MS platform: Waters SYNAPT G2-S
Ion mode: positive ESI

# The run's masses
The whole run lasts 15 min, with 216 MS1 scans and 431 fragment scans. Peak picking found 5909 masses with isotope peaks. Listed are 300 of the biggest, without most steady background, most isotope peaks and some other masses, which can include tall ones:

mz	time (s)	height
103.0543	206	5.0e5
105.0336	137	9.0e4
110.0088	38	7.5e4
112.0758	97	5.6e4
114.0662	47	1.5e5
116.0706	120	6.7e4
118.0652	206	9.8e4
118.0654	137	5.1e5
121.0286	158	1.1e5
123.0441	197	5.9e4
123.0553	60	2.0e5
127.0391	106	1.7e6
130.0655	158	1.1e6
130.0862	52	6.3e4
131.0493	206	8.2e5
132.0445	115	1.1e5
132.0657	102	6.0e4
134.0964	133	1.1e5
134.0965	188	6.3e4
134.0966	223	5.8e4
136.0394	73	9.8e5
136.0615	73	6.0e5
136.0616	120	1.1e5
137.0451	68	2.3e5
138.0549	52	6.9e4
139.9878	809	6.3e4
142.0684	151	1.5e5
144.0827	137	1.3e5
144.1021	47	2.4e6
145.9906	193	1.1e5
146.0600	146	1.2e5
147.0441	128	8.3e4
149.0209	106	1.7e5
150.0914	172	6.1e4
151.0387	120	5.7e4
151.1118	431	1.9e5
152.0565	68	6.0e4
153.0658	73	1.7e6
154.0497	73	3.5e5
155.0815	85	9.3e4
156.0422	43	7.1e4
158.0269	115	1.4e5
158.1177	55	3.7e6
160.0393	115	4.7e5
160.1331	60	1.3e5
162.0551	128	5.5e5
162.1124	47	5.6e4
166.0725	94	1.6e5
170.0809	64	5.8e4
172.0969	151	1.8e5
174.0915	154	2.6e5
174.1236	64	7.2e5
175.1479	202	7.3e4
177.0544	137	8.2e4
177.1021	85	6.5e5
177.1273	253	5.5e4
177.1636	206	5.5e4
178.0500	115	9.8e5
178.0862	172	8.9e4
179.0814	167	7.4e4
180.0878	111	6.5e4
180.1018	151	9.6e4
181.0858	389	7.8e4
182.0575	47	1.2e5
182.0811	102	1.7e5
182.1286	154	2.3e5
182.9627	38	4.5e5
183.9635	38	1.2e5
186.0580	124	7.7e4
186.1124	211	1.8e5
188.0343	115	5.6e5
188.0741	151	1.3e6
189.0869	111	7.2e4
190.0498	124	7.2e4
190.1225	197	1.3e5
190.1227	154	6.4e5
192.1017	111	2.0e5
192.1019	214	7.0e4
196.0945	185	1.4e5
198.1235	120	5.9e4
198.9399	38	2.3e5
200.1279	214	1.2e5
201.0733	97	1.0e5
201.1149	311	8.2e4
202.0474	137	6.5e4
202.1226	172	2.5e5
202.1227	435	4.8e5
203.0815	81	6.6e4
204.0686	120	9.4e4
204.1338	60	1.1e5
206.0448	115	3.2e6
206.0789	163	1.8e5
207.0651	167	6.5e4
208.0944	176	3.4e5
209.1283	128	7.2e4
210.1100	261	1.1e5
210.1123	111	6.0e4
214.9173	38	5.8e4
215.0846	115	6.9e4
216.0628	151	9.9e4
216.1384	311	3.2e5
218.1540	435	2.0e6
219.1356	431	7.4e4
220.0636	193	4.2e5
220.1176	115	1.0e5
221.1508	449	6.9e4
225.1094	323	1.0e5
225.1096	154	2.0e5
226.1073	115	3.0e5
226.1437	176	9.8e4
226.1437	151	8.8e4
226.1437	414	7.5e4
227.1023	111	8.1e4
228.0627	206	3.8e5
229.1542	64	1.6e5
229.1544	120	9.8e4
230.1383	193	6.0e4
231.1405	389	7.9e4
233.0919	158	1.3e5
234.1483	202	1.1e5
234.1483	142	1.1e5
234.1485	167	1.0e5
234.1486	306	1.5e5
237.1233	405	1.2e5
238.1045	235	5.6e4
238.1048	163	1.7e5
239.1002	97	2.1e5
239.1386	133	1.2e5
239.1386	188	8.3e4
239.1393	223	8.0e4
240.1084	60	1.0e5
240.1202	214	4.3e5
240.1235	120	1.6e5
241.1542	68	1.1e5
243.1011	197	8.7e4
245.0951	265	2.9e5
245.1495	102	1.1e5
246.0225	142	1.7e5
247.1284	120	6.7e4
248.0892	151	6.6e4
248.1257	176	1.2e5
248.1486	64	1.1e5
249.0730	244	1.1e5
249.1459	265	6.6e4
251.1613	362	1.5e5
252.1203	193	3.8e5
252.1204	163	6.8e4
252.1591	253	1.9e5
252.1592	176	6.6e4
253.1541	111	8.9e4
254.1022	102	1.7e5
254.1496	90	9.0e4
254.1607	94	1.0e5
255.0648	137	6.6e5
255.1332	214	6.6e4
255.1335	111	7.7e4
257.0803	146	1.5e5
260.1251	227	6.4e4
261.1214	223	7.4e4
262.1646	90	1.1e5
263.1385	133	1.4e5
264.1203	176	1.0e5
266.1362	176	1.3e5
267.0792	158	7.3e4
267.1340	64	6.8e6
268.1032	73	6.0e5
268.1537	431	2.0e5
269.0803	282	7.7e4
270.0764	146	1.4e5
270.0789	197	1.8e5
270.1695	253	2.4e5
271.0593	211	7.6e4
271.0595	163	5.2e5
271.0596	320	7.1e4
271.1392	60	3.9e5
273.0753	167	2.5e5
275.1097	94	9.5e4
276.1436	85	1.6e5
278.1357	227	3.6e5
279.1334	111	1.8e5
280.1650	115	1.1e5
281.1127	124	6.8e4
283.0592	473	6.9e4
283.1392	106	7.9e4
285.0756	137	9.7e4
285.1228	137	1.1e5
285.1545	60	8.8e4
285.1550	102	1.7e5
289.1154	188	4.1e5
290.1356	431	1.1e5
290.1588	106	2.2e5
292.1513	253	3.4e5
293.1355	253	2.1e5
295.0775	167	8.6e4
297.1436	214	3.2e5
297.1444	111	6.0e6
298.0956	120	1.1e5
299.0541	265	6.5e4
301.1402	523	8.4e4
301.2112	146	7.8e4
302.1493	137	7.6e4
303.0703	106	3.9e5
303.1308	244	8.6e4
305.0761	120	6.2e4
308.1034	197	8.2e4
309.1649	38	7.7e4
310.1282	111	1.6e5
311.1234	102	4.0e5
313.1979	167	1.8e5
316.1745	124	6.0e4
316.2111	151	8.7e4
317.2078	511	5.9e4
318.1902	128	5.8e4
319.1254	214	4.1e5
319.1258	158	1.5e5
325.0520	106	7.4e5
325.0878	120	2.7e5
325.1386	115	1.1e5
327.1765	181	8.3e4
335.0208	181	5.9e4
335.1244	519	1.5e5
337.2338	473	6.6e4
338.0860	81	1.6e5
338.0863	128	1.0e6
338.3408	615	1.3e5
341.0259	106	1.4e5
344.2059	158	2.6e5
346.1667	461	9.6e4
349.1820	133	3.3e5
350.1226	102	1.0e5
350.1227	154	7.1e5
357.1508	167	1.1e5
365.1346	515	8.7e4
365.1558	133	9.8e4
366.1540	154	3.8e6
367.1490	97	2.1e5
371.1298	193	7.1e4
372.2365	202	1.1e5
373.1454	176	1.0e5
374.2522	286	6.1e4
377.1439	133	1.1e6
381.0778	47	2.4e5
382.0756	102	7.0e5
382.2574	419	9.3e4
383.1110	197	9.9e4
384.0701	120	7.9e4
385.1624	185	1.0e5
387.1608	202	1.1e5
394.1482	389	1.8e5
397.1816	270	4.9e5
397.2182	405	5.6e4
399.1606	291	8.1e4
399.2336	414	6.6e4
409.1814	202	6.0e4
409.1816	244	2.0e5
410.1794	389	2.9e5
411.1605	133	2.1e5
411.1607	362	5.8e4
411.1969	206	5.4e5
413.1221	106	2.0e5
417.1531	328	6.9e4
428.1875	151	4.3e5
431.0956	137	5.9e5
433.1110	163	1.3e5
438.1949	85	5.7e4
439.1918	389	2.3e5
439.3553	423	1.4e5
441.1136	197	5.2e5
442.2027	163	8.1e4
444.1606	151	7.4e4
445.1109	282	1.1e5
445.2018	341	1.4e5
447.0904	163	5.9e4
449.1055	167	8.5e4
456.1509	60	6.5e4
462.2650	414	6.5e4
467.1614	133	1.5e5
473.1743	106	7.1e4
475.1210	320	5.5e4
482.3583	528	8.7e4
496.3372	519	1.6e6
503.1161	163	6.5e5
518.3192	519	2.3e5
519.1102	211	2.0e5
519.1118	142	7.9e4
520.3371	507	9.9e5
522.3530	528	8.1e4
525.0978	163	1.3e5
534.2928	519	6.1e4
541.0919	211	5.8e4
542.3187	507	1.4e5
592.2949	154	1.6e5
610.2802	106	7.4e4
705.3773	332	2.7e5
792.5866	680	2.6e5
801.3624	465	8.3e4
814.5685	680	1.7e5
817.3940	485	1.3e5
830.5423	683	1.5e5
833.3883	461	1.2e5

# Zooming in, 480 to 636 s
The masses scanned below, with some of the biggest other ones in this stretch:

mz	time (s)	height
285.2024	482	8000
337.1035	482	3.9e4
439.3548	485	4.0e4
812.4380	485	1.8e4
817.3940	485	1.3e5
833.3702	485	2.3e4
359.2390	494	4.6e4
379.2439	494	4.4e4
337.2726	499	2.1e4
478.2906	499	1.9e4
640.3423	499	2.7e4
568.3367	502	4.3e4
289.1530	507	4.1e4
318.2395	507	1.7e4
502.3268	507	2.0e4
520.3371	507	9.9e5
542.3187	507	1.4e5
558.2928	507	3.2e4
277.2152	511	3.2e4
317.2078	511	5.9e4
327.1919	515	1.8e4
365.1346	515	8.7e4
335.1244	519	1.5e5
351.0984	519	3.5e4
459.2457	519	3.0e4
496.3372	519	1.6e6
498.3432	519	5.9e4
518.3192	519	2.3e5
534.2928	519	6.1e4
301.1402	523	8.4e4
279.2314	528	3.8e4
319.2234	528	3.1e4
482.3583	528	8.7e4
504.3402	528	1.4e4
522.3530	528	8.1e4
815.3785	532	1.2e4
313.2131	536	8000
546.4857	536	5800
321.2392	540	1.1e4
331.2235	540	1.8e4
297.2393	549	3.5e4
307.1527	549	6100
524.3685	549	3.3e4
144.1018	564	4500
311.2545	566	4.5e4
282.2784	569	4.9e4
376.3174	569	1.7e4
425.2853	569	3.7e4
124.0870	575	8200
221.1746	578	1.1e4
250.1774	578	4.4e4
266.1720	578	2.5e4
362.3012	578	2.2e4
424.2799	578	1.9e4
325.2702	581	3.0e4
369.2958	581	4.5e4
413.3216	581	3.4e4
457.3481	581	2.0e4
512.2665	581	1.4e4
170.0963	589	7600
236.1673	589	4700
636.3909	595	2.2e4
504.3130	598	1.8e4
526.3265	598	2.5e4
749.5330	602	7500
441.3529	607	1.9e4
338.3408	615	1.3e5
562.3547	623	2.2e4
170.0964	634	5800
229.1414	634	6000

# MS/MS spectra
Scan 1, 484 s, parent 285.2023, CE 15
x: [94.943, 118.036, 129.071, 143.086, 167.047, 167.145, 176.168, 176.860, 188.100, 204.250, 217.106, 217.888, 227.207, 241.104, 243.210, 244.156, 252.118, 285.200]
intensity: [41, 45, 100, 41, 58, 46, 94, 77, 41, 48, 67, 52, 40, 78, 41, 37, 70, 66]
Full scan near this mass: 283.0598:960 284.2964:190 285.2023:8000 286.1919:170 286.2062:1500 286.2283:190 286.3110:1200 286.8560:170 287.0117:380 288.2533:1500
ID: Low-mass fragments fit 167.145 C11H19O+. Formula: undetermined. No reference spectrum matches.

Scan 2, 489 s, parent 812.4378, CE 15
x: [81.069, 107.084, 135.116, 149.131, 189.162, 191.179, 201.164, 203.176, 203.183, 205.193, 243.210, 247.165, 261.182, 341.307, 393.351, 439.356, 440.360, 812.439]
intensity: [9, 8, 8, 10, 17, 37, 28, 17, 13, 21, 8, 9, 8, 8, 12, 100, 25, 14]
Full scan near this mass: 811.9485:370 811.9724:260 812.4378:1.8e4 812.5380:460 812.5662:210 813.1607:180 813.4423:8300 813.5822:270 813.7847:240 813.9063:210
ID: Peaks explained: 439.356 C30H47O2+, 201.164 C15H21+, 191.179 C14H23+. [M+NH4]+ of C41H62O15; a weak lead is Betavulgaroside IV, CC1(C)CCC2(C(=O)O)CCC3(C)C(=CCC4C5(C)CCC(OC6OC(C(=O)O)C(O)C(OC(OCC(=O)O)C(O)C(=O)O)C6O)C(C)(C)C5CCC43C)C2C1 or something close to it. Estimated probability 0.50. Class: Prenol lipids.
Chance of each structure for C41H62O15 [M+NH4]+:
  Betavulgaroside IV, CC1(C)CCC2(C(=O)O)CCC3(C)C(=CCC4C5(C)CCC(OC6OC(C(=O)O)C(O)C(OC(OCC(=O)O)C(O)C(=O)O)C6O)C(C)(C)C5CCC43C)C2C1, p=43%
  CC1C(OC2OC(C(=O)O)C(O)C(O)C2OC2OC(C(=O)O)C(O)C(O)C2O)CCC2(C)C1CCC1(C)C2CC=C2C3CC(C)(C(=O)O)CCC3(C)CCC21C, p=7%
  something else, p=50%

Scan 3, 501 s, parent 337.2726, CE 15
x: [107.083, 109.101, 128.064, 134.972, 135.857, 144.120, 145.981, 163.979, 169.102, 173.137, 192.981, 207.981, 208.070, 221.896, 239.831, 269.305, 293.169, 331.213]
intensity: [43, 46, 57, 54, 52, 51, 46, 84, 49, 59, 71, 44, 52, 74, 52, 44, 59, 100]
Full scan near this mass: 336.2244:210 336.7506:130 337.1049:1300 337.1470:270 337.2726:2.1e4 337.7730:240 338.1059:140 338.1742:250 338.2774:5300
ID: Low-mass fragments fit 109.101 C8H13+. Formula: undetermined. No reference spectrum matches.

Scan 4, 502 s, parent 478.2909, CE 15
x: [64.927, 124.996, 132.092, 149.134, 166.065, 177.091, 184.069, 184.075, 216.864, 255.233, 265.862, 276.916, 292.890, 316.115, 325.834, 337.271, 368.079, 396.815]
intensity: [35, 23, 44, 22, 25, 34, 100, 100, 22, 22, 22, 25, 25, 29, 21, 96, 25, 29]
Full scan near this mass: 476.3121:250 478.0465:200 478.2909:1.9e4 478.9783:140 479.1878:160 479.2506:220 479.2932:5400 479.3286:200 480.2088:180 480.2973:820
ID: Precursor loses C2H8NO4P to 337.271. The ion is C23H45NO7P+. This scan alone may not settle the call.

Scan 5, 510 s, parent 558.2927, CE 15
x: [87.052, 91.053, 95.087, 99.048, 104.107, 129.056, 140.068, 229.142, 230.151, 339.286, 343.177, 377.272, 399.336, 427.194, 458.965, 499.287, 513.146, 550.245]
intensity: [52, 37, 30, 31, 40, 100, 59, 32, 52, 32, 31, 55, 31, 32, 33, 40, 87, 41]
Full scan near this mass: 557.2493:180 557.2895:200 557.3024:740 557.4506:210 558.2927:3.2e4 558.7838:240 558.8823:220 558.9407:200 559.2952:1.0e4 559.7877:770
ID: Low-mass fragments fit 104.107 C5H14NO+, 95.087 C7H11+. Formula: undetermined. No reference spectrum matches.

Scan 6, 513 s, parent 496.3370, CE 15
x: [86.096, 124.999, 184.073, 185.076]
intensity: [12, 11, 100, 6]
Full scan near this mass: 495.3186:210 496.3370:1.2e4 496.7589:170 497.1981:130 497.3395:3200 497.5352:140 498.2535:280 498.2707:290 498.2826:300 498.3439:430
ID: Peaks explained: 184.073 C5H15NO4P+, 124.999 C2H6O4P+, 86.096 C5H12N+. The ion is C24H51NO7P+. Estimated probability 0.99.

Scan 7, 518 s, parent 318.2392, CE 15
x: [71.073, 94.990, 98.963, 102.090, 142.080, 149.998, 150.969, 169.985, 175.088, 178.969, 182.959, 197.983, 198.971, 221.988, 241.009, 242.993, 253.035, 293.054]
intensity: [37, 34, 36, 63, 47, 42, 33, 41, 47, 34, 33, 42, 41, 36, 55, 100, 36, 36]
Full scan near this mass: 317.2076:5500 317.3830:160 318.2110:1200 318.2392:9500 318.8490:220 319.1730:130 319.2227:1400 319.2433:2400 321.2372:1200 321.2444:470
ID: Formula: undetermined. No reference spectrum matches.

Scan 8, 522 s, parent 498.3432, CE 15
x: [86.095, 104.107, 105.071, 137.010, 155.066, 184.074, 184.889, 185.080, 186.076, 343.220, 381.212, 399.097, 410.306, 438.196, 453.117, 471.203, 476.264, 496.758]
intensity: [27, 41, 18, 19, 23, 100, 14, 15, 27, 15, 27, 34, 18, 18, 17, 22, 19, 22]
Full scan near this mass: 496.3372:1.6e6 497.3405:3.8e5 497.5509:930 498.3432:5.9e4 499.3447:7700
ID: Low-mass fragments fit 105.071 C8H9+, 104.107 C5H14NO+, 86.095 C5H12N+. Formula: undetermined. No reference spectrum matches.

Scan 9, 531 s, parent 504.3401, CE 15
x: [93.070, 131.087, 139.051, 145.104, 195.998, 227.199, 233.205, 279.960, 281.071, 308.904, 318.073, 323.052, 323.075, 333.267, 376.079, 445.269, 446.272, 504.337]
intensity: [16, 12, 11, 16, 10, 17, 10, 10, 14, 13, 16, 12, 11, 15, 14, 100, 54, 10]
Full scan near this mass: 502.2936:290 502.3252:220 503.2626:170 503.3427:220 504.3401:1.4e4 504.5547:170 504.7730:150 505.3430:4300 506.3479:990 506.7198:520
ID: Precursor loses C3H9N to 445.269. A weak lead: LPC O-16:0, C24H52NO6P, [M+Na]+. This scan alone may not settle the call. Estimated probability 0.54.

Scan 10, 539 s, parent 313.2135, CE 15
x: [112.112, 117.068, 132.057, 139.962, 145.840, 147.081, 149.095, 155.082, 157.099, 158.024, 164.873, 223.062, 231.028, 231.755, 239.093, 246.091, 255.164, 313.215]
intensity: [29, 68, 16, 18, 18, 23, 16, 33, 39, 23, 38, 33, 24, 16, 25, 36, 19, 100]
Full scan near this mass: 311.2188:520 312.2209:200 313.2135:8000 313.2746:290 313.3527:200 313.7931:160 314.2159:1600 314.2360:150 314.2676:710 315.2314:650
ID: Low-mass fragments fit 112.112 C7H14N+. Formula: undetermined. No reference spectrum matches.

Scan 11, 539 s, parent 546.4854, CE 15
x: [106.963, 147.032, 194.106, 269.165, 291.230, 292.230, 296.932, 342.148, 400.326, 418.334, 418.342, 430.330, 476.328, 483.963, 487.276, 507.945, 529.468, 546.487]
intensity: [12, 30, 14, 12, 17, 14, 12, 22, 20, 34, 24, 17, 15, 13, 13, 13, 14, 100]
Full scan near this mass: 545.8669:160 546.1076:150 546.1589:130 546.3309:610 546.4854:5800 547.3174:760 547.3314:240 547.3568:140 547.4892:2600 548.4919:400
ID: Formula: undetermined. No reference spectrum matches.

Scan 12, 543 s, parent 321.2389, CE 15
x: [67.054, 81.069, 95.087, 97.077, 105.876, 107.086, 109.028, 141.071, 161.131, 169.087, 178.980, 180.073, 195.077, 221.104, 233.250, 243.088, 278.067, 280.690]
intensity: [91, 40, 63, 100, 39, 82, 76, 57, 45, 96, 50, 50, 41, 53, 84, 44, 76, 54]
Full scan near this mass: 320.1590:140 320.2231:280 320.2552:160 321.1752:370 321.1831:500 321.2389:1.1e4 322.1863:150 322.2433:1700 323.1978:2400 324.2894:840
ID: Low-mass fragments fit 107.086 C8H11+, 97.077 C5H9N2+. Ranked ion formulas (unconfirmed): C15H33N2O5+, score 0.14. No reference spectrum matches.

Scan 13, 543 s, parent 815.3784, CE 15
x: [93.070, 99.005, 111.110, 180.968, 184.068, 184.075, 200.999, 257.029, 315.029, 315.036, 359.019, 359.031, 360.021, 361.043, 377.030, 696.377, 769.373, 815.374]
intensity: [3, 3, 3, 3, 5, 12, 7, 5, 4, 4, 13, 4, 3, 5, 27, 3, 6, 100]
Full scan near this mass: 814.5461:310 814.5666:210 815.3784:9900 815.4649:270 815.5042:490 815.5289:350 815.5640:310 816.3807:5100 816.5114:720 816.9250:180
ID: Precursor loses CH2O2 to 769.373. Low-mass fragments fit 93.070 C7H9+. Formula: undetermined. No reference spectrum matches.

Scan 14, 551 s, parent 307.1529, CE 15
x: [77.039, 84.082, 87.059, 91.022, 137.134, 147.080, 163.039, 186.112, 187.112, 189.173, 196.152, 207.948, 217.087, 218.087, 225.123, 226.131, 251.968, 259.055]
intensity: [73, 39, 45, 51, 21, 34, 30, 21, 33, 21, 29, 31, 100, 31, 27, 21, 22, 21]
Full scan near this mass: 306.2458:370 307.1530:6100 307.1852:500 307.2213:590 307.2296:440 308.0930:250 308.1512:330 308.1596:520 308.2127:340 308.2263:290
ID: Low-mass fragments fit 84.082 C5H10N+, 77.039 C6H5+. Formula: undetermined. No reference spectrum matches.

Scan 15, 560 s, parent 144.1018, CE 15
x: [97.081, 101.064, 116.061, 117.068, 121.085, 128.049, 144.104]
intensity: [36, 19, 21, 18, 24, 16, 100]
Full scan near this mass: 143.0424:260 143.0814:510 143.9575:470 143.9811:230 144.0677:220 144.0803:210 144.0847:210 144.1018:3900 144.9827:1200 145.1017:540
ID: Tentative composition C7H14NO2+. This scan alone may not settle the call. The spectrum may be mixed.

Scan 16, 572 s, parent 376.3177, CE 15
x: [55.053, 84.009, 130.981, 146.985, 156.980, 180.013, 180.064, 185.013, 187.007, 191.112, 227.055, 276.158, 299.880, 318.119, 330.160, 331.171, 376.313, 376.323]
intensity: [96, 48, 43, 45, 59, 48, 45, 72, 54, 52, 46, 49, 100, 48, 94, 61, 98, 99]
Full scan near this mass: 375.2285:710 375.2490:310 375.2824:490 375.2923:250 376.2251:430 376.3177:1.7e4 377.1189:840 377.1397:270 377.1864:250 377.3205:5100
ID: Low-mass fragments fit 84.009 C3H2NO2+, 55.053 C4H7+. Formula: undetermined. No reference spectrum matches.

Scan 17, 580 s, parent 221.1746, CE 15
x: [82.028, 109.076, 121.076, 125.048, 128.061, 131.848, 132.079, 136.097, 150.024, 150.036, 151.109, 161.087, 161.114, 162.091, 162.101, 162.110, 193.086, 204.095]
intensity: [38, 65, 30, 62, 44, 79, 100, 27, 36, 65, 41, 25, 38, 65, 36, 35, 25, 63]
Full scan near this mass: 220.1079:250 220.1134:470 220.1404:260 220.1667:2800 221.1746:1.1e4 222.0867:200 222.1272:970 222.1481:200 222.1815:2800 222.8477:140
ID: Precursor loses C3H9N to 162.101. Low-mass fragments fit 109.076 C6H9N2+. Formula: undetermined. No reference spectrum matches.

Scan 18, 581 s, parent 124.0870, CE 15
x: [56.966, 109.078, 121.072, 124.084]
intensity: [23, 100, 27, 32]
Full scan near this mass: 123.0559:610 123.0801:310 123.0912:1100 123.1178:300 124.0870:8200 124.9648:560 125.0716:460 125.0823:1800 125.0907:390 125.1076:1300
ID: The ion is C6H10N3+. This scan alone may not settle the call.

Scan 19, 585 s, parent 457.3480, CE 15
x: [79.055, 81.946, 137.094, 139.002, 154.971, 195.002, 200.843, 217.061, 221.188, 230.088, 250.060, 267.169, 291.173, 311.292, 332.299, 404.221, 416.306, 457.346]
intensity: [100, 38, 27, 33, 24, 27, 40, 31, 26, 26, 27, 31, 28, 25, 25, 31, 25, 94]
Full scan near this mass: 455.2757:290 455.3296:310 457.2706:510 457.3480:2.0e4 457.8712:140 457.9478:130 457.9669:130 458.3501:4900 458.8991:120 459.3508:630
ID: Precursor loses C6H10O4 to 311.292. Low-mass fragments fit 79.055 C6H7+. Formula: undetermined. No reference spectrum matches.

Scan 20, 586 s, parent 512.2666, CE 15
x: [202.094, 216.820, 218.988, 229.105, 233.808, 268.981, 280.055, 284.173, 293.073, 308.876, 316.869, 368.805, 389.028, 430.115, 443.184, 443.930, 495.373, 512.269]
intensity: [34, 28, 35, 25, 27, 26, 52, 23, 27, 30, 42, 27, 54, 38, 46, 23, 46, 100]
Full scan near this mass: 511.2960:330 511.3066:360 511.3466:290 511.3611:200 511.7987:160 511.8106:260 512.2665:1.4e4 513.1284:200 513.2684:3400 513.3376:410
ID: Formula: undetermined. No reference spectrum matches.

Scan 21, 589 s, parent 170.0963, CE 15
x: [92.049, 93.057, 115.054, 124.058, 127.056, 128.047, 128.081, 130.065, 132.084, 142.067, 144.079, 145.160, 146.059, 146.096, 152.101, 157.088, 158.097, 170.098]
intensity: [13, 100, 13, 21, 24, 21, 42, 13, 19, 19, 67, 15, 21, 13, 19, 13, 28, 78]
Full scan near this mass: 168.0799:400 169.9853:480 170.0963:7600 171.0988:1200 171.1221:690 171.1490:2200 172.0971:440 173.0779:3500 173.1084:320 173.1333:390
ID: Precursor loses C6H6 to 92.049. Tentative composition C12H12N+.

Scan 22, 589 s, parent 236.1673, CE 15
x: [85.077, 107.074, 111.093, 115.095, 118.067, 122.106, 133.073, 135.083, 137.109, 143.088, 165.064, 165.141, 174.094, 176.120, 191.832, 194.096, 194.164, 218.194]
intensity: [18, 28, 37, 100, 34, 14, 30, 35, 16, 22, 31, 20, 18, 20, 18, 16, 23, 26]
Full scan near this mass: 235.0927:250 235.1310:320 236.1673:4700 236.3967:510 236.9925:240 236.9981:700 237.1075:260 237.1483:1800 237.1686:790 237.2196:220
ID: Formula: undetermined. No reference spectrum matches.

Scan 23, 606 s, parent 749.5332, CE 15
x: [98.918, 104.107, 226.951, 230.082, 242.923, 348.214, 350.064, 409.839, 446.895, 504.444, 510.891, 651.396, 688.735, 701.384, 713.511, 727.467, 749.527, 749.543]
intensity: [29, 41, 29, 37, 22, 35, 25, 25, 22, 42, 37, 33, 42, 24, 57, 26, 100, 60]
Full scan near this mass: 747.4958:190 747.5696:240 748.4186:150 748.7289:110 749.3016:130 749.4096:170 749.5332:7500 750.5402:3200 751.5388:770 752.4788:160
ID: Precursor loses 2 H2O to 713.511. Low-mass fragments fit 104.107 C5H14NO+. Formula: undetermined. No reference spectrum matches.

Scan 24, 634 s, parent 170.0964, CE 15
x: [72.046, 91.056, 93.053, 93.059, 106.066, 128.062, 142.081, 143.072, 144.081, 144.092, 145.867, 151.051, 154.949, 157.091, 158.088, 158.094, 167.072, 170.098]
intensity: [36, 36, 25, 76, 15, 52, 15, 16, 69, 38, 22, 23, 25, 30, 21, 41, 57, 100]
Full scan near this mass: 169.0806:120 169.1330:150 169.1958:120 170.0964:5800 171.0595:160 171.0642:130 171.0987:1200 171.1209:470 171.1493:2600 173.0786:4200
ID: Fragments: 144.081 C10H10N+, 106.066 C7H8N+. Tentative composition C12H12N+.

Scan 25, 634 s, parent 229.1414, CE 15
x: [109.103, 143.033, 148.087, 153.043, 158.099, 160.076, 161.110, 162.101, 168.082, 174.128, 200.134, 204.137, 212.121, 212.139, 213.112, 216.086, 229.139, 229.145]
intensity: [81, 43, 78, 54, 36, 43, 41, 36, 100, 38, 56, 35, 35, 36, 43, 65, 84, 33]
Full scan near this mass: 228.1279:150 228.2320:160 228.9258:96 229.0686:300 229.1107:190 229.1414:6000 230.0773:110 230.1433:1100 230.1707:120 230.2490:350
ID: Formula: undetermined. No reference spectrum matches.

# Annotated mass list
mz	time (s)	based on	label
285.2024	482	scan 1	unknown
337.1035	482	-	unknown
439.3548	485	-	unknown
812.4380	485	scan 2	tentatively Betavulgaroside IV or an isomer, C41H62O15 [M+NH4]+
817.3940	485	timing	probably [M+Na]+ of the molecule that gives 812.4380 (tentatively Betavulgaroside IV or an isomer)
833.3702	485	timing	probably [M+K]+ of the molecule that gives 812.4380 (tentatively Betavulgaroside IV or an isomer)
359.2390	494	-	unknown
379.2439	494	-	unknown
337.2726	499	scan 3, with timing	probably an in-source fragment of the molecule that gives 478.2906 (C23H45NO7P+)
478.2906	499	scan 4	probably C23H45NO7P+
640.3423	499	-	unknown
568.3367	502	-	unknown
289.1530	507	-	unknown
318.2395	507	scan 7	unknown
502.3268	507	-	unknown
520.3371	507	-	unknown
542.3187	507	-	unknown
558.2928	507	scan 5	unknown
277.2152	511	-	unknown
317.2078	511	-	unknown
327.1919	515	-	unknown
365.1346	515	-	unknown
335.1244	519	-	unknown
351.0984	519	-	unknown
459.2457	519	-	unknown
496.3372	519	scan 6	C24H51NO7P+, which with 518.3192 and 534.2928 fits [M+H]+ of C24H50NO7P
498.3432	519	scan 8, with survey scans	probably an isotope peak of 496.3372
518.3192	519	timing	probably [M+Na]+ of the molecule that gives 496.3372 (C24H50NO7P)
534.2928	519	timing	probably [M+K]+ of the molecule that gives 496.3372 (C24H50NO7P)
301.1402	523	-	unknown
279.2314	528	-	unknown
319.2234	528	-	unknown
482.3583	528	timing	probably [M+H]+ of the molecule that gives 504.3402 (tentatively LPC O-16:0)
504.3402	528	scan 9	tentatively LPC O-16:0, C24H52NO6P [M+Na]+
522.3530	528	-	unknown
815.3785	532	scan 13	unknown
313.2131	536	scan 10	unknown
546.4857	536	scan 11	unknown
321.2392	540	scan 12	unknown
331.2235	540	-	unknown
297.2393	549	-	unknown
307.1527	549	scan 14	unknown
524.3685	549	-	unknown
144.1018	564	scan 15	tentatively C7H14NO2+ (the spectrum may be mixed)
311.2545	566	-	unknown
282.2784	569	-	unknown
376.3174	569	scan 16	unknown
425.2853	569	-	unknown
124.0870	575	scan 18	probably C6H10N3+
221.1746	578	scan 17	unknown
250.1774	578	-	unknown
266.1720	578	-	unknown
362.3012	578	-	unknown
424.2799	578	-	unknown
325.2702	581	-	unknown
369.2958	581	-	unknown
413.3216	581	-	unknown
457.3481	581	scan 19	unknown
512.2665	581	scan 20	unknown
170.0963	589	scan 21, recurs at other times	tentatively C12H12N+ (perhaps background, or a peak's tail)
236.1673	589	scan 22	unknown
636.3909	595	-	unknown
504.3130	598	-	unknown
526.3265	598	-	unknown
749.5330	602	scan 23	unknown
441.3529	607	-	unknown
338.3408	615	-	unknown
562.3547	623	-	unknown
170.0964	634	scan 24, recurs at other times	tentatively C12H12N+ (perhaps background, or a peak's tail)
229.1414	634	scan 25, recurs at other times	unknown (perhaps background, or a peak's tail)

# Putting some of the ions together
- At 485 s, 3 masses probably come from one molecule, tentatively Betavulgaroside IV or an isomer (C41H62O15): 812.4380 [M+NH4]+, 817.3940 [M+Na]+ and 833.3702 [M+K]+.
- At 519 s, 3 masses probably come from one molecule, C24H50NO7P: 496.3372 [M+H]+, 518.3192 [M+Na]+ and 534.2928 [M+K]+.
- At 528 s, 2 masses probably come from one molecule, tentatively LPC O-16:0 (C24H52NO6P): 504.3402 [M+Na]+ and 482.3583 [M+H]+.